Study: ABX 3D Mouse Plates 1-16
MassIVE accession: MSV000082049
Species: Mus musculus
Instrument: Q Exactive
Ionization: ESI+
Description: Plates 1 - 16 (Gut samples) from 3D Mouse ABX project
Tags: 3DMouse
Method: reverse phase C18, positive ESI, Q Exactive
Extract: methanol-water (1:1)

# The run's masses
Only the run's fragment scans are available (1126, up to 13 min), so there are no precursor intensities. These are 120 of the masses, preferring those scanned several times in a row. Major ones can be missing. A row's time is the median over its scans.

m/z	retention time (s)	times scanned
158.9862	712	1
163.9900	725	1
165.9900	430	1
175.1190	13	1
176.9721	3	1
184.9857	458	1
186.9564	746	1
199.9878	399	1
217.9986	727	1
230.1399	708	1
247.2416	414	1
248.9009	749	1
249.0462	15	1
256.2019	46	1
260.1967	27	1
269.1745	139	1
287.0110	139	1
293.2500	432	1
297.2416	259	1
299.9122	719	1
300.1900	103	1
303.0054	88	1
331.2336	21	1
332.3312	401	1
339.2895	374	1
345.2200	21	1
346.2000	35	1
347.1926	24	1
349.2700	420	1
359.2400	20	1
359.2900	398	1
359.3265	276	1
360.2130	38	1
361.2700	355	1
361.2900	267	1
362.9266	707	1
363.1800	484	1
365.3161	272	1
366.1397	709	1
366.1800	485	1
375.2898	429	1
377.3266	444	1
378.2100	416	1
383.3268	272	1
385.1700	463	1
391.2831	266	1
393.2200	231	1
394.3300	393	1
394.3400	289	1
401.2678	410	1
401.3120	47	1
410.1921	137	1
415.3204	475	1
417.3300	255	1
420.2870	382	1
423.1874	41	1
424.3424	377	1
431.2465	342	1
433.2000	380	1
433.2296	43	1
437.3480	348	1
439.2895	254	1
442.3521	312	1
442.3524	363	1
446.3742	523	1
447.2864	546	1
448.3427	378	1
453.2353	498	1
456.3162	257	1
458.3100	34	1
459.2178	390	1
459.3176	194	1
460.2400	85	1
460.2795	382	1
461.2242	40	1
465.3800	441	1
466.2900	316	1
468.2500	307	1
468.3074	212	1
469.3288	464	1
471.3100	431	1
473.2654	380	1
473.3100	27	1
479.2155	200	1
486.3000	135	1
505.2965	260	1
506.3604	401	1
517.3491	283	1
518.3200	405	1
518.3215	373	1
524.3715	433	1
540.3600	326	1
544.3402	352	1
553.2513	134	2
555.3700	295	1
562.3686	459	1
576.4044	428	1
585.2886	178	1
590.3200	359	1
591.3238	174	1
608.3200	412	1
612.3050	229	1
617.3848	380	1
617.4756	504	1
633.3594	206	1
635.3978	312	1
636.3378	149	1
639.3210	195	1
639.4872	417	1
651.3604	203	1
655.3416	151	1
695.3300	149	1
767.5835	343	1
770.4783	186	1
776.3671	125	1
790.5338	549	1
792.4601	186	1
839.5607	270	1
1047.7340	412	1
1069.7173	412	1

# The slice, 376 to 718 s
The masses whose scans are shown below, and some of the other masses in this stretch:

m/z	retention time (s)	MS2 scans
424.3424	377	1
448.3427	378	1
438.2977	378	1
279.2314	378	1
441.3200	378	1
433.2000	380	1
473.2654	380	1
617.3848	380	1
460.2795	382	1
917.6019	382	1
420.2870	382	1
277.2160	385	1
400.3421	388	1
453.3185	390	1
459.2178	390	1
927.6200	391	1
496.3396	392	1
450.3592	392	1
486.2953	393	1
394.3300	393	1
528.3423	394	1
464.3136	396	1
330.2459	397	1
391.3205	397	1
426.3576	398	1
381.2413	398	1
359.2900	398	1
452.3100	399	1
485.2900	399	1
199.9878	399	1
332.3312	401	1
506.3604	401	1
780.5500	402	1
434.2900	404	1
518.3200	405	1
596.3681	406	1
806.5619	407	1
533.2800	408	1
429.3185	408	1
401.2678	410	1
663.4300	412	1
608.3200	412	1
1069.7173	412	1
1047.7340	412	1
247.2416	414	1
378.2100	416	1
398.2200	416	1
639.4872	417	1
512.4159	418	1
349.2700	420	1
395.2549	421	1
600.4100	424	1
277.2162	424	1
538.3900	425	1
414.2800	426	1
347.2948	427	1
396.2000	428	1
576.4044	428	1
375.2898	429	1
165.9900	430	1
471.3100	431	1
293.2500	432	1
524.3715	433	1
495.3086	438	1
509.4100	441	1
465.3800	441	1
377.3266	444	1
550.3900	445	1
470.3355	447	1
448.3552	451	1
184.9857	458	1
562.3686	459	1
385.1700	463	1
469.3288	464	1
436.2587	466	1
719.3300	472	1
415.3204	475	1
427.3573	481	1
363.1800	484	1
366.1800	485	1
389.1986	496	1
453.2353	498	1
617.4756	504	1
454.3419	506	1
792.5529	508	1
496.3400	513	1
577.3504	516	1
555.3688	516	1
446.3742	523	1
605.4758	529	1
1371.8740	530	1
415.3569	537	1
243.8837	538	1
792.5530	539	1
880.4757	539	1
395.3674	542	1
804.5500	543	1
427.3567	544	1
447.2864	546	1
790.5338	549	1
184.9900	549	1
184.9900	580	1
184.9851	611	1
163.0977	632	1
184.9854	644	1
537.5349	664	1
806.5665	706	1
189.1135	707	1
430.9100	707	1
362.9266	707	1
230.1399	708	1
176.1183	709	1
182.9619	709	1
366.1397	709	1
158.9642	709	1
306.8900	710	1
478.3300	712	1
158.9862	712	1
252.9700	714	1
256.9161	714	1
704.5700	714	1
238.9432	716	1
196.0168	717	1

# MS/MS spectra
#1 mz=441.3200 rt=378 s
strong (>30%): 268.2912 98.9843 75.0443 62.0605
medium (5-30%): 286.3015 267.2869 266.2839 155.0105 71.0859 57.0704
Ion formula probably C25H45O6+. The call may need more than this one scan. Some main peaks are unassigned, so the spectrum may be mixed.

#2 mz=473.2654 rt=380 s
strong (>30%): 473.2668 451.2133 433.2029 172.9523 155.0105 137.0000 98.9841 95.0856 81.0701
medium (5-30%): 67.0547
Ion formula probably C22H43NaO7P+. This ion alone may not settle the call. Confidence 0.84.
Peak assignments: 67.0547: C5H7+ | 81.0701: C6H9+ | 95.0856: C7H11+ | 473.2668: C22H43NaO7P+ precursor

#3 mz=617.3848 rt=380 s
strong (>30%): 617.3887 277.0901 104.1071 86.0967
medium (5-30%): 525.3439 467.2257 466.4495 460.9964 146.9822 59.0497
Small ions: 104.1071 C5H14NO+, 86.0967 C5H12N+, 59.0497 C3H7O+. Possible markers: 104.1071 (choline), 86.0967 (leucine or isoleucine immonium).

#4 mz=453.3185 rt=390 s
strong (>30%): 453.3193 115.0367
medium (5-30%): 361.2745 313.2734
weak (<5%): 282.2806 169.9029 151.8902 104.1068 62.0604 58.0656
Ion formula C24H46NaO6+; adduct and structure open. This scan alone may not settle the call. Confidence 0.90.
Peak assignments: 115.0367: C3H8NaO3+ | 313.2734: C19H37O3+ | 361.2745: C23H37O3+ | 453.3193: C24H46NaO6+ precursor

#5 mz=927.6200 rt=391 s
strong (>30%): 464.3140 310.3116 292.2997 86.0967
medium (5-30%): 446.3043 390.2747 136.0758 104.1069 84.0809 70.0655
Ion formula probably C46H93N2O12P2+. Confidence 0.54.
Peak assignments: 70.0655: C4H8N+ | 84.0809: C5H10N+ | 86.0967: C5H12N+ | 104.1069: C5H14NO+ | 136.0758: C8H10NO+ | 292.2997: C20H38N+ | 310.3116: C20H40NO+ | 464.3140: C23H47NO6P+

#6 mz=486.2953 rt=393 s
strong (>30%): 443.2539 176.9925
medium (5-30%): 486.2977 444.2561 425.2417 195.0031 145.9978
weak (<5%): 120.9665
Lipid LPE O-18:2 (C23H46NO6P, [M+Na]+); chains and positions are not fixed. Confidence 0.90.
Peak assignments: 145.9978: C2H6NNaO3P+ | 176.9925: C3H7NaO5P+ | 195.0031: C3H9NaO6P+ | 425.2417: C21H39NaO5P+ (loss of C2H7NO) | 443.2539: C21H41NaO6P+ (loss of C2H5N) | 486.2977: C23H46NNaO6P+ precursor

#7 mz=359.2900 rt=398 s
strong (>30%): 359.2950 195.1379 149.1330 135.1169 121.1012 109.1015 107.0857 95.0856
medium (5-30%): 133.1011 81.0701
Small ions: 149.1330 C11H17+, 135.1169 C10H15+, 133.1011 C10H13+, 121.1012 C9H13+, 109.1015 C8H13+, 107.0857 C8H11+, 95.0856 C7H11+, 81.0701 C6H9+.

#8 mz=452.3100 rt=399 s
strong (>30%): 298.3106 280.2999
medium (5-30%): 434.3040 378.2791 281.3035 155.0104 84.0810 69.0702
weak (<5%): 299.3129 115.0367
Small ions: 84.0810 C5H10N+, 69.0702 C5H9+.

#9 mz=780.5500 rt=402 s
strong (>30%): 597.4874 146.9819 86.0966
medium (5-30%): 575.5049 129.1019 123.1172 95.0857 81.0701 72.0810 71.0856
Likely formula C42H80NO8P ([M+Na]+, ion C42H80NNaO8P+). Confidence 0.74.
Peak assignments: 71.0856: C5H11+ | 72.0810: C4H10N+ | 81.0701: C6H9+ | 86.0966: C5H12N+ | 95.0857: C7H11+ | 123.1172: C9H15+ | 146.9819: C2H5NaO4P+ | 575.5049: C37H67O4+

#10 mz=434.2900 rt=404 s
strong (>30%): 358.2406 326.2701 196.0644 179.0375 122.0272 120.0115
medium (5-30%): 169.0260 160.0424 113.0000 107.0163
Unassigned.

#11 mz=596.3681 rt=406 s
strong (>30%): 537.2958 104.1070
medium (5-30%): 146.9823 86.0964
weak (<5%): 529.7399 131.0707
A weak lead: LPC 22:3, C30H56NO7P, [M+Na]+. Confidence 0.67.
Peak assignments: 86.0964: C5H12N+ | 104.1070: C5H14NO+ | 131.0707: C6H11O3+ | 146.9823: C2H5NaO4P+ | 537.2958: C27H47NaO7P+ (loss of C3H9N)

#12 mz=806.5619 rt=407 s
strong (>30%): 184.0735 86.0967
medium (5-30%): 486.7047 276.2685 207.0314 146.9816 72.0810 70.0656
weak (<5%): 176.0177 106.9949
Small ions: 86.0967 C5H12N+, 72.0810 C4H10N+, 70.0656 C4H8N+.

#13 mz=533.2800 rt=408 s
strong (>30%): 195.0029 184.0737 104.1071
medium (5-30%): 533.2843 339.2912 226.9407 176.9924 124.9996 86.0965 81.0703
Small ions: 104.1071 C5H14NO+, 86.0965 C5H12N+, 81.0703 C6H9+. Possible markers: 104.1071 (choline).

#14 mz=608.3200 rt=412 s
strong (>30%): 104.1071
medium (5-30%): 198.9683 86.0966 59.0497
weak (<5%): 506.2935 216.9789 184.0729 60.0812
Small ions: 104.1071 C5H14NO+, 86.0966 C5H12N+, 59.0497 C3H7O+. Possible markers: 104.1071 (choline).

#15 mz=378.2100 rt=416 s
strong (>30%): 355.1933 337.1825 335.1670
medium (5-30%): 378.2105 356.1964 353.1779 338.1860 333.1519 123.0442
Losses from the precursor: C2H7N to 333.1519. Small ions: 123.0442 C7H7O2+.

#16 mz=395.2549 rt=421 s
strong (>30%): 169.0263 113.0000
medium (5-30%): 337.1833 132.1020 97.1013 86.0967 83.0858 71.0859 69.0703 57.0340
Small ions: 132.1020 C6H14NO2+, 97.1013 C7H13+, 86.0967 C5H12N+, 83.0858 C6H11+, 71.0859 C5H11+, 69.0703 C5H9+, 57.0340 C3H5O+. Possible markers: 86.0967 (leucine or isoleucine immonium).

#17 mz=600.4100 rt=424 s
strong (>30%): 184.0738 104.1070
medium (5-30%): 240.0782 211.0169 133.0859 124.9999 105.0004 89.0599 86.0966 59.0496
Small ions: 133.0859 C6H13O3+, 104.1070 C5H14NO+, 89.0599 C4H9O2+, 86.0966 C5H12N+, 59.0496 C3H7O+. Possible markers: 104.1070 (choline), 89.0599 (polyethylene glycol unit).

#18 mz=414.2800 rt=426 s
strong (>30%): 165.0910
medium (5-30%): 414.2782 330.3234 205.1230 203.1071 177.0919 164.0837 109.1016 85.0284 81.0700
Small ions: 109.1016 C8H13+, 85.0284 C4H5O2+, 81.0700 C6H9+.

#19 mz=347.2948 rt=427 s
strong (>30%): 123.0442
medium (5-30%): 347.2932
Ion formula probably C23H39O2+. Confidence 0.84.
Ranked candidates for C23H38O2 [M+H]+: 0.22 hexadecyl benzoate, CCCCCCCCCCCCCCCCOC(=O)c1ccccc1 | 0.05 4-[(Z)-heptadec-10-enyl]benzene-1,2-diol, CCCCCCC=CCCCCCCCCCc1ccc(O)c(O)c1 | 0.73 something else
Peak assignments: 123.0442: C7H7O2+ | 347.2932: C23H39O2+ precursor

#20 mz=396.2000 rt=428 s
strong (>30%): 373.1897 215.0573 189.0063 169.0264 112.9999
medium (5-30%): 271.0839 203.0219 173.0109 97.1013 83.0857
Small ions: 97.1013 C7H13+, 83.0857 C6H11+.

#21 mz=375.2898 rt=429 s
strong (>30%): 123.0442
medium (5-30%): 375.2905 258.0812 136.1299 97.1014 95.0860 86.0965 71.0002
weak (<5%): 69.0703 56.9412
Small ions: 123.0442 C7H7O2+, 97.1014 C7H13+, 95.0860 C7H11+, 86.0965 C5H12N+. Possible markers: 86.0965 (leucine or isoleucine immonium).

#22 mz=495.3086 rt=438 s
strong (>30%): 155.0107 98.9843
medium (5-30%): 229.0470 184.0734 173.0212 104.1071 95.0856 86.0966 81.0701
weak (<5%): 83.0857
Likely formula C24H47O8P ([M+H]+, ion C24H48O8P+). Confidence 0.98.
Peak assignments: 81.0701: C6H9+ | 95.0856: C7H11+ | 98.9843: H4O4P+ | 155.0107: C3H8O5P+ | 173.0212: C3H10O6P+ | 229.0470: C6H14O7P+

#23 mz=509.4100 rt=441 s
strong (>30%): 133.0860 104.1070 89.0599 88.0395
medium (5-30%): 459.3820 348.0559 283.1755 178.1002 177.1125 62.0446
Small ions: 133.0860 C6H13O3+, 104.1070 C5H14NO+, 89.0599 C4H9O2+, 88.0395 C3H6NO2+. Possible markers: 133.0860 (polyethylene glycol unit), 104.1070 (choline), 89.0599 (polyethylene glycol unit).

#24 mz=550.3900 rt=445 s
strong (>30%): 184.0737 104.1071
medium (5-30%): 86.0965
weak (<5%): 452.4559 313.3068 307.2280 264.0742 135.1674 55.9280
Probably LPC 20:1, C28H56NO7P, as [M+H]+. Confidence 0.89.
Peak assignments: 86.0965: C5H12N+ | 104.1071: C5H14NO+ | 184.0737: C5H15NO4P+

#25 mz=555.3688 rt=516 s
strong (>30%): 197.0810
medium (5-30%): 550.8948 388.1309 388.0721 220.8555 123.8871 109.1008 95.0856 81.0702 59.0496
Ion formula probably C34H51O6+. Confidence 0.66.
Peak assignments: 59.0496: C3H7O+ | 81.0702: C6H9+ | 95.0856: C7H11+ | 109.1008: C8H13+ | 197.0810: C10H13O4+

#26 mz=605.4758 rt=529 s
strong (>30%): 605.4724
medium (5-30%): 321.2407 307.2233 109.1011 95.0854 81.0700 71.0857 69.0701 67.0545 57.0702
Ion formula probably C35H66NaO6+.
Peak assignments: 57.0702: C4H9+ | 67.0545: C5H7+ | 69.0701: C5H9+ | 71.0857: C5H11+ | 81.0700: C6H9+ | 95.0854: C7H11+ | 109.1011: C8H13+ | 307.2233: C17H32NaO3+ | 321.2407: C18H34NaO3+ | 605.4724: C35H66NaO6+ precursor

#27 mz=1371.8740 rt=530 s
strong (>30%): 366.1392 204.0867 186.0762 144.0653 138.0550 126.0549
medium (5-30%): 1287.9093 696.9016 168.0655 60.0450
Small ions: 144.0653 C6H10NO3+, 138.0550 C7H8NO2+, 126.0549 C6H8NO2+, 60.0450 C2H6NO+.

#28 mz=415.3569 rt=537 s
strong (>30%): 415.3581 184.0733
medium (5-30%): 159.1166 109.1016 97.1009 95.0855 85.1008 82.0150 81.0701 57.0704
Small ions: 159.1166 C12H15+, 109.1016 C8H13+, 97.1009 C7H13+, 95.0855 C7H11+, 85.1008 C6H13+, 81.0701 C6H9+, 57.0704 C4H9+.

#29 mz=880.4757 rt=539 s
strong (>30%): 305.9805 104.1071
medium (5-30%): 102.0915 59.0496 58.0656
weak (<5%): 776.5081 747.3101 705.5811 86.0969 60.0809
Small ions: 104.1071 C5H14NO+, 102.0915 C5H12NO+, 59.0496 C3H7O+, 58.0656 C3H8N+. Possible markers: 104.1071 (choline).

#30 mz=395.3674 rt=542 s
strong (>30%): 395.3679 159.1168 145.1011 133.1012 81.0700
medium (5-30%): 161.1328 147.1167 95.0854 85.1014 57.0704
Likely formula C29H50O2 ([M+H-2H2O]+, ion C29H47+). Confidence 0.83.
Peak assignments: 57.0704: C4H9+ | 81.0700: C6H9+ | 85.1014: C6H13+ | 95.0854: C7H11+ | 133.1012: C10H13+ | 145.1011: C11H13+ | 147.1167: C11H15+ | 159.1168: C12H15+ | 161.1328: C12H17+ | 395.3679: C29H47+ precursor

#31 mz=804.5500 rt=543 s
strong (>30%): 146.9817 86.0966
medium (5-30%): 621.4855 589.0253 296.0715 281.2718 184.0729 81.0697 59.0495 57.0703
Likely formula C44H80NO8P ([M+Na]+, ion C44H80NNaO8P+). Confidence 0.89. Likely class: Glycerophospholipids.
Peak assignments: 57.0703: C4H9+ | 59.0495: C3H7O+ | 81.0697: C6H9+ | 86.0966: C5H12N+ | 146.9817: C2H5NaO4P+

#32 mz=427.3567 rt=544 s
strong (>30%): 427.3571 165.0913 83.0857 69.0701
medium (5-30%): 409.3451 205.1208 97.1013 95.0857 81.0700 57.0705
Ion formula C29H47O2+; adduct and structure open. Confidence 0.99.
Peak assignments: 57.0705: C4H9+ | 69.0701: C5H9+ | 81.0700: C6H9+ | 83.0857: C6H11+ | 95.0857: C7H11+ | 97.1013: C7H13+ | 165.0913: C10H13O2+ | 409.3451: C29H45O+ (loss of H2O) | 427.3571: C29H47O2+ precursor

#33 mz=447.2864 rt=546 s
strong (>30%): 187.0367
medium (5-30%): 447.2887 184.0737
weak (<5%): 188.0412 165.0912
Likely formula C28H40O3 ([M+Na]+, ion C28H40NaO3+). Confidence 0.85.
Peak assignments: 187.0367: C9H8NaO3+ | 447.2887: C28H40NaO3+ precursor

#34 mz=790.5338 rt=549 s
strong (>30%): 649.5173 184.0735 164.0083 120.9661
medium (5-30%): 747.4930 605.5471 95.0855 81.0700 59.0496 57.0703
Ion formula probably C43H78NNaO8P+. Confidence 0.58. Likely class: Glycerophospholipids.
Peak assignments: 57.0703: C4H9+ | 59.0496: C3H7O+ | 81.0700: C6H9+ | 95.0855: C7H11+ | 164.0083: C2H8NNaO4P+ | 605.5471: C37H74NaO4+ | 747.4930: C41H73NaO8P+ (loss of C2H5N)

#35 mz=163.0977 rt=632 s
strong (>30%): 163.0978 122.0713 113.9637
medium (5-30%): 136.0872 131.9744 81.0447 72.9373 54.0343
Ion formula C8H11N4+; adduct and structure open. Confidence 0.96.
Peak assignments: 54.0343: C3H4N+ | 81.0447: C4H5N2+ (loss of C4H6N2) | 122.0713: C6H8N3+ (loss of C2H3N) | 136.0872: C7H10N3+ (loss of HCN) | 163.0978: C8H11N4+ precursor

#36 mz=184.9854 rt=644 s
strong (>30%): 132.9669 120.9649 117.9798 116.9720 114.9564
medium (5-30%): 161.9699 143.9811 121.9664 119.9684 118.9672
Likely inorganic or metal-containing ion. This scan alone may not settle the call. Confidence 0.78.

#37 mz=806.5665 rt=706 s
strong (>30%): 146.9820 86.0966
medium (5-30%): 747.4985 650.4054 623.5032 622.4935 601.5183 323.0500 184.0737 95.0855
Likely formula C44H82NO8P ([M+Na]+, ion C44H82NNaO8P+). Confidence 0.80.
Peak assignments: 86.0966: C5H12N+ | 95.0855: C7H11+ | 146.9820: C2H5NaO4P+

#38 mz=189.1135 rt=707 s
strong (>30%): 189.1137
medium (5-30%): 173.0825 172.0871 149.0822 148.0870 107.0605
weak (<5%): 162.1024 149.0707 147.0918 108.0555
Ion formula C10H13N4+; adduct and structure open. May be an in-source fragment. Confidence 1.00.
Peak assignments: 107.0605: C6H7N2+ (loss of C4H6N2) | 108.0555: C5H6N3+ (loss of C5H7N) | 147.0918: C9H11N2+ (loss of CH2N2) | 148.0870: C8H10N3+ (loss of C2H3N) | 149.0822: C7H9N4+ (loss of C3H4) | 162.1024: C9H12N3+ (loss of HCN) | 172.0871: C10H10N3+ (loss of NH3) | 173.0825: C9H9N4+ (loss of CH4) | 189.1137: C10H13N4+ precursor

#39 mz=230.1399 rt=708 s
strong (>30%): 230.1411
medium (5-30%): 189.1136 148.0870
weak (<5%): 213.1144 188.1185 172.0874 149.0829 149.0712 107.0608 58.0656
Ion formula C12H16N5+; adduct and structure open. Confidence 1.00.
Peak assignments: 58.0656: C3H8N+ | 107.0608: C6H7N2+ | 148.0870: C8H10N3+ (loss of C4H6N2) | 149.0829: C7H9N4+ (loss of C5H7N) | 172.0874: C10H10N3+ (loss of C2H6N2) | 188.1185: C11H14N3+ (loss of CH2N2) | 189.1136: C10H13N4+ (loss of C2H3N) | 213.1144: C12H13N4+ (loss of NH3) | 230.1411: C12H16N5+ precursor

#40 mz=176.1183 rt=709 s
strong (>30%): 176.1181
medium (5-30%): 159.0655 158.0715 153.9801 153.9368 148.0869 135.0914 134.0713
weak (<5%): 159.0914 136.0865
Ion formula C10H14N3+; adduct and structure open.

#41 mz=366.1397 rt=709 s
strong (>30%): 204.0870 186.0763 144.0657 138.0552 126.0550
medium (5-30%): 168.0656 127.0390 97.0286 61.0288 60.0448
Ion formula C14H24NO10+; adduct and structure open. Confidence 1.00.
Peak assignments: 60.0448: C2H6NO+ | 61.0288: C2H5O2+ | 97.0286: C5H5O2+ | 126.0550: C6H8NO2+ | 127.0390: C6H7O3+ | 138.0552: C7H8NO2+ | 144.0657: C6H10NO3+ | 168.0656: C8H10NO3+ | 186.0763: C8H12NO4+ | 204.0870: C8H14NO5+

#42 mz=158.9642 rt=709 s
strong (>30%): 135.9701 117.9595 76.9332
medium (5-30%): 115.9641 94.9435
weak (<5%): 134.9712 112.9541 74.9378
Likely salt cluster ion. Confidence 0.80.

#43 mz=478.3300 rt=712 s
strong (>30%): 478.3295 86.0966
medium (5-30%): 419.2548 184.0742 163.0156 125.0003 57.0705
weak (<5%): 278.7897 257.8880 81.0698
Lipid LPC 16:0 (C24H50NO7P, [M+H-H2O]+); chains and positions are not fixed. Confidence 0.93.
Peak assignments: 57.0705: C4H9+ | 81.0698: C6H9+ | 86.0966: C5H12N+ | 125.0003: C2H6O4P+ | 163.0156: C5H8O4P+ | 184.0742: C5H15NO4P+ | 419.2548: C21H40O6P+ (loss of C3H9N) | 478.3295: C24H49NO6P+ precursor

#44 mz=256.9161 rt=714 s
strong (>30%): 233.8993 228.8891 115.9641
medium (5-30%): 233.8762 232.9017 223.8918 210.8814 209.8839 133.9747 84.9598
Likely inorganic or metal-containing ion. Confidence 0.80.

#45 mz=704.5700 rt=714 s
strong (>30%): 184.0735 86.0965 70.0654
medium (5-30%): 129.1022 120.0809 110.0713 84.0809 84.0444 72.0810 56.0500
Small ions: 129.1022 C6H13N2O+, 120.0809 C8H10N+, 110.0713 C5H8N3+, 86.0965 C5H12N+, 84.0809 C5H10N+, 84.0444 C4H6NO+, 72.0810 C4H10N+, 70.0654 C4H8N+, 56.0500 C3H6N+. Possible markers: 84.0809 (lysine or pipecolate immonium), 84.0444 (glutamate or glutamine fragment), 70.0654 (proline immonium).

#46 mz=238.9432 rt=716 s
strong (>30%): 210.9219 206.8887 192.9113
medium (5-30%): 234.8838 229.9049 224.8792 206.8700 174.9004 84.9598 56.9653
Likely inorganic or metal-containing ion. Confidence 0.80.

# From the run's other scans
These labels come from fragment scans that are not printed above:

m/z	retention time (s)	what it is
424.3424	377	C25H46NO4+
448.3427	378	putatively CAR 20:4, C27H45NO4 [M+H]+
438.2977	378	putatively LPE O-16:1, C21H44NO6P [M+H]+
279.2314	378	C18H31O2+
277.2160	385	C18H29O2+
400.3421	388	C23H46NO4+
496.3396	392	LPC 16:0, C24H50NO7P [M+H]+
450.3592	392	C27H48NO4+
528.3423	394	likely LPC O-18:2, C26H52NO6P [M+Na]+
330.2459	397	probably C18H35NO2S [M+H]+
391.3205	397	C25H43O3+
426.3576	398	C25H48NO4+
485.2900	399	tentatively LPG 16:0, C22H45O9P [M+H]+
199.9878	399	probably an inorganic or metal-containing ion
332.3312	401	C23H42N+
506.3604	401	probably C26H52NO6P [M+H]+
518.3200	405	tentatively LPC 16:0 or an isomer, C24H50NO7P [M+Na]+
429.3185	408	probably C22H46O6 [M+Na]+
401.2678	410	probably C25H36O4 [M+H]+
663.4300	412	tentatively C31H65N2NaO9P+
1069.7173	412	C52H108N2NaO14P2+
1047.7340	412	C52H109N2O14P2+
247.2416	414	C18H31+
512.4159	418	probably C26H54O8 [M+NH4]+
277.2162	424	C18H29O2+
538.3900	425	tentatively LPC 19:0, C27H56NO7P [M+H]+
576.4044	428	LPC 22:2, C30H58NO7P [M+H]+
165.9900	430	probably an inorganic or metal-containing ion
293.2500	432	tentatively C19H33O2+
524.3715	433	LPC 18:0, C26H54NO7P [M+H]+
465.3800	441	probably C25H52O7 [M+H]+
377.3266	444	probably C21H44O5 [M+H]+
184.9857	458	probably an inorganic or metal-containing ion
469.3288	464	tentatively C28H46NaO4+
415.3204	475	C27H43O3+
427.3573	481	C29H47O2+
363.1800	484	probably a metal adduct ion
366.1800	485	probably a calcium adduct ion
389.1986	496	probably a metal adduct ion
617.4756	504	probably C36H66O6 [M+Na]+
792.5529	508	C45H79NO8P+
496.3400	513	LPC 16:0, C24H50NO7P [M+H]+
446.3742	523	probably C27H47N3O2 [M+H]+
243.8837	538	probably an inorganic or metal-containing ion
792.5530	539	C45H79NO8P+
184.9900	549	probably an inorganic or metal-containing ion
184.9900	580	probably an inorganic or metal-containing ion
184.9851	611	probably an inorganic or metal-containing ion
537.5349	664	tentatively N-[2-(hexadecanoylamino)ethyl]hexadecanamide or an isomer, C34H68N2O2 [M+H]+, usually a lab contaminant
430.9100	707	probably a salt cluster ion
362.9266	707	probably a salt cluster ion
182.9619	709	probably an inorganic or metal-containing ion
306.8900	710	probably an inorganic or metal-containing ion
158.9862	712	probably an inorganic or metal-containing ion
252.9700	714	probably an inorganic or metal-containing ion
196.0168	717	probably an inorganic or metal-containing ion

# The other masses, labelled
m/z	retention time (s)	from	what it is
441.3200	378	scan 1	tentatively C25H45O6+ (the spectrum may be mixed)
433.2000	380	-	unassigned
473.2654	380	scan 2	tentatively C22H43NaO7P+
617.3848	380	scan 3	unassigned
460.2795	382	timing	probably [M+Na]+ of the molecule that gives 438.2977 (putatively LPE O-16:1)
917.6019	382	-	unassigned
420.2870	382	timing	probably [M+H-H2O]+ of the molecule that gives 438.2977 (putatively LPE O-16:1)
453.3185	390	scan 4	probably C24H46NaO6+
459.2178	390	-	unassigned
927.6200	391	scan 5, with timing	probably [2M+H]+ of the molecule that gives 486.2953 (LPE O-18:2)
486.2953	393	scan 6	LPE O-18:2, C23H46NO6P [M+Na]+
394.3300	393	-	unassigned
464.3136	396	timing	probably [M+H]+ of the molecule that gives 486.2953 (LPE O-18:2)
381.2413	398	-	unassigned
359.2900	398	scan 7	unassigned
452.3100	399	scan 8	unassigned
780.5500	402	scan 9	probably C42H80NO8P [M+Na]+
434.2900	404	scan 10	unassigned
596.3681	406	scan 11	tentatively LPC 22:3, C30H56NO7P [M+Na]+
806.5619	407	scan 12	unassigned
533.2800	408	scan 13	unassigned
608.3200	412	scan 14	unassigned
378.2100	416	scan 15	unassigned
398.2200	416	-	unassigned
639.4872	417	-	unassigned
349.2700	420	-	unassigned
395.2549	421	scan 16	unassigned
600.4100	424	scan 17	unassigned
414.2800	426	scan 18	unassigned
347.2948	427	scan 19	tentatively C23H39O2+
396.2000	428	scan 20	unassigned
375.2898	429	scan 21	unassigned
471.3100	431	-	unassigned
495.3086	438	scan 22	probably C24H47O8P [M+H]+
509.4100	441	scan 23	unassigned
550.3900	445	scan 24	likely LPC 20:1, C28H56NO7P [M+H]+
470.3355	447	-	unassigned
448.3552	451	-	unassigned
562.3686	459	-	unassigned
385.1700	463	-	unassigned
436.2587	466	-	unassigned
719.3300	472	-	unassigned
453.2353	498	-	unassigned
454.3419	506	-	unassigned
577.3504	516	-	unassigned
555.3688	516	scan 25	tentatively C34H51O6+
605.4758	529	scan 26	tentatively C35H66NaO6+
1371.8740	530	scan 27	unassigned
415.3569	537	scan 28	unassigned
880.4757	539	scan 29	unassigned
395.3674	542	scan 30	probably C29H50O2 [M+H-2H2O]+
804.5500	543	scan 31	probably C44H80NO8P [M+Na]+
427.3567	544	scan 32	C29H47O2+
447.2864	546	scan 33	probably C28H40O3 [M+Na]+
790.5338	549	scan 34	tentatively C43H78NNaO8P+
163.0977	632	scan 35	C8H11N4+
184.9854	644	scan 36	probably an inorganic or metal-containing ion
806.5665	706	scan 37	probably C44H82NO8P [M+Na]+
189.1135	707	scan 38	C10H13N4+
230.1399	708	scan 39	C12H16N5+
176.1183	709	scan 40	probably C10H14N3+
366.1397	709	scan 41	C14H24NO10+
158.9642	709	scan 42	probably a salt cluster ion
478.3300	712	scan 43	LPC 16:0, C24H50NO7P [M+H-H2O]+
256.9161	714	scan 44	probably an inorganic or metal-containing ion
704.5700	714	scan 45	unassigned
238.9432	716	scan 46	probably an inorganic or metal-containing ion

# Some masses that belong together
- At 378 s, 3 masses probably come from one molecule, putatively LPE O-16:1 (C21H44NO6P): 438.2977 [M+H]+, 460.2795 [M+Na]+ and 420.2870 [M+H-H2O]+.
- At 393 s, 3 masses probably come from one molecule, LPE O-18:2 (C23H46NO6P): 486.2953 [M+Na]+, 464.3136 [M+H]+ and 927.6200 [2M+H]+.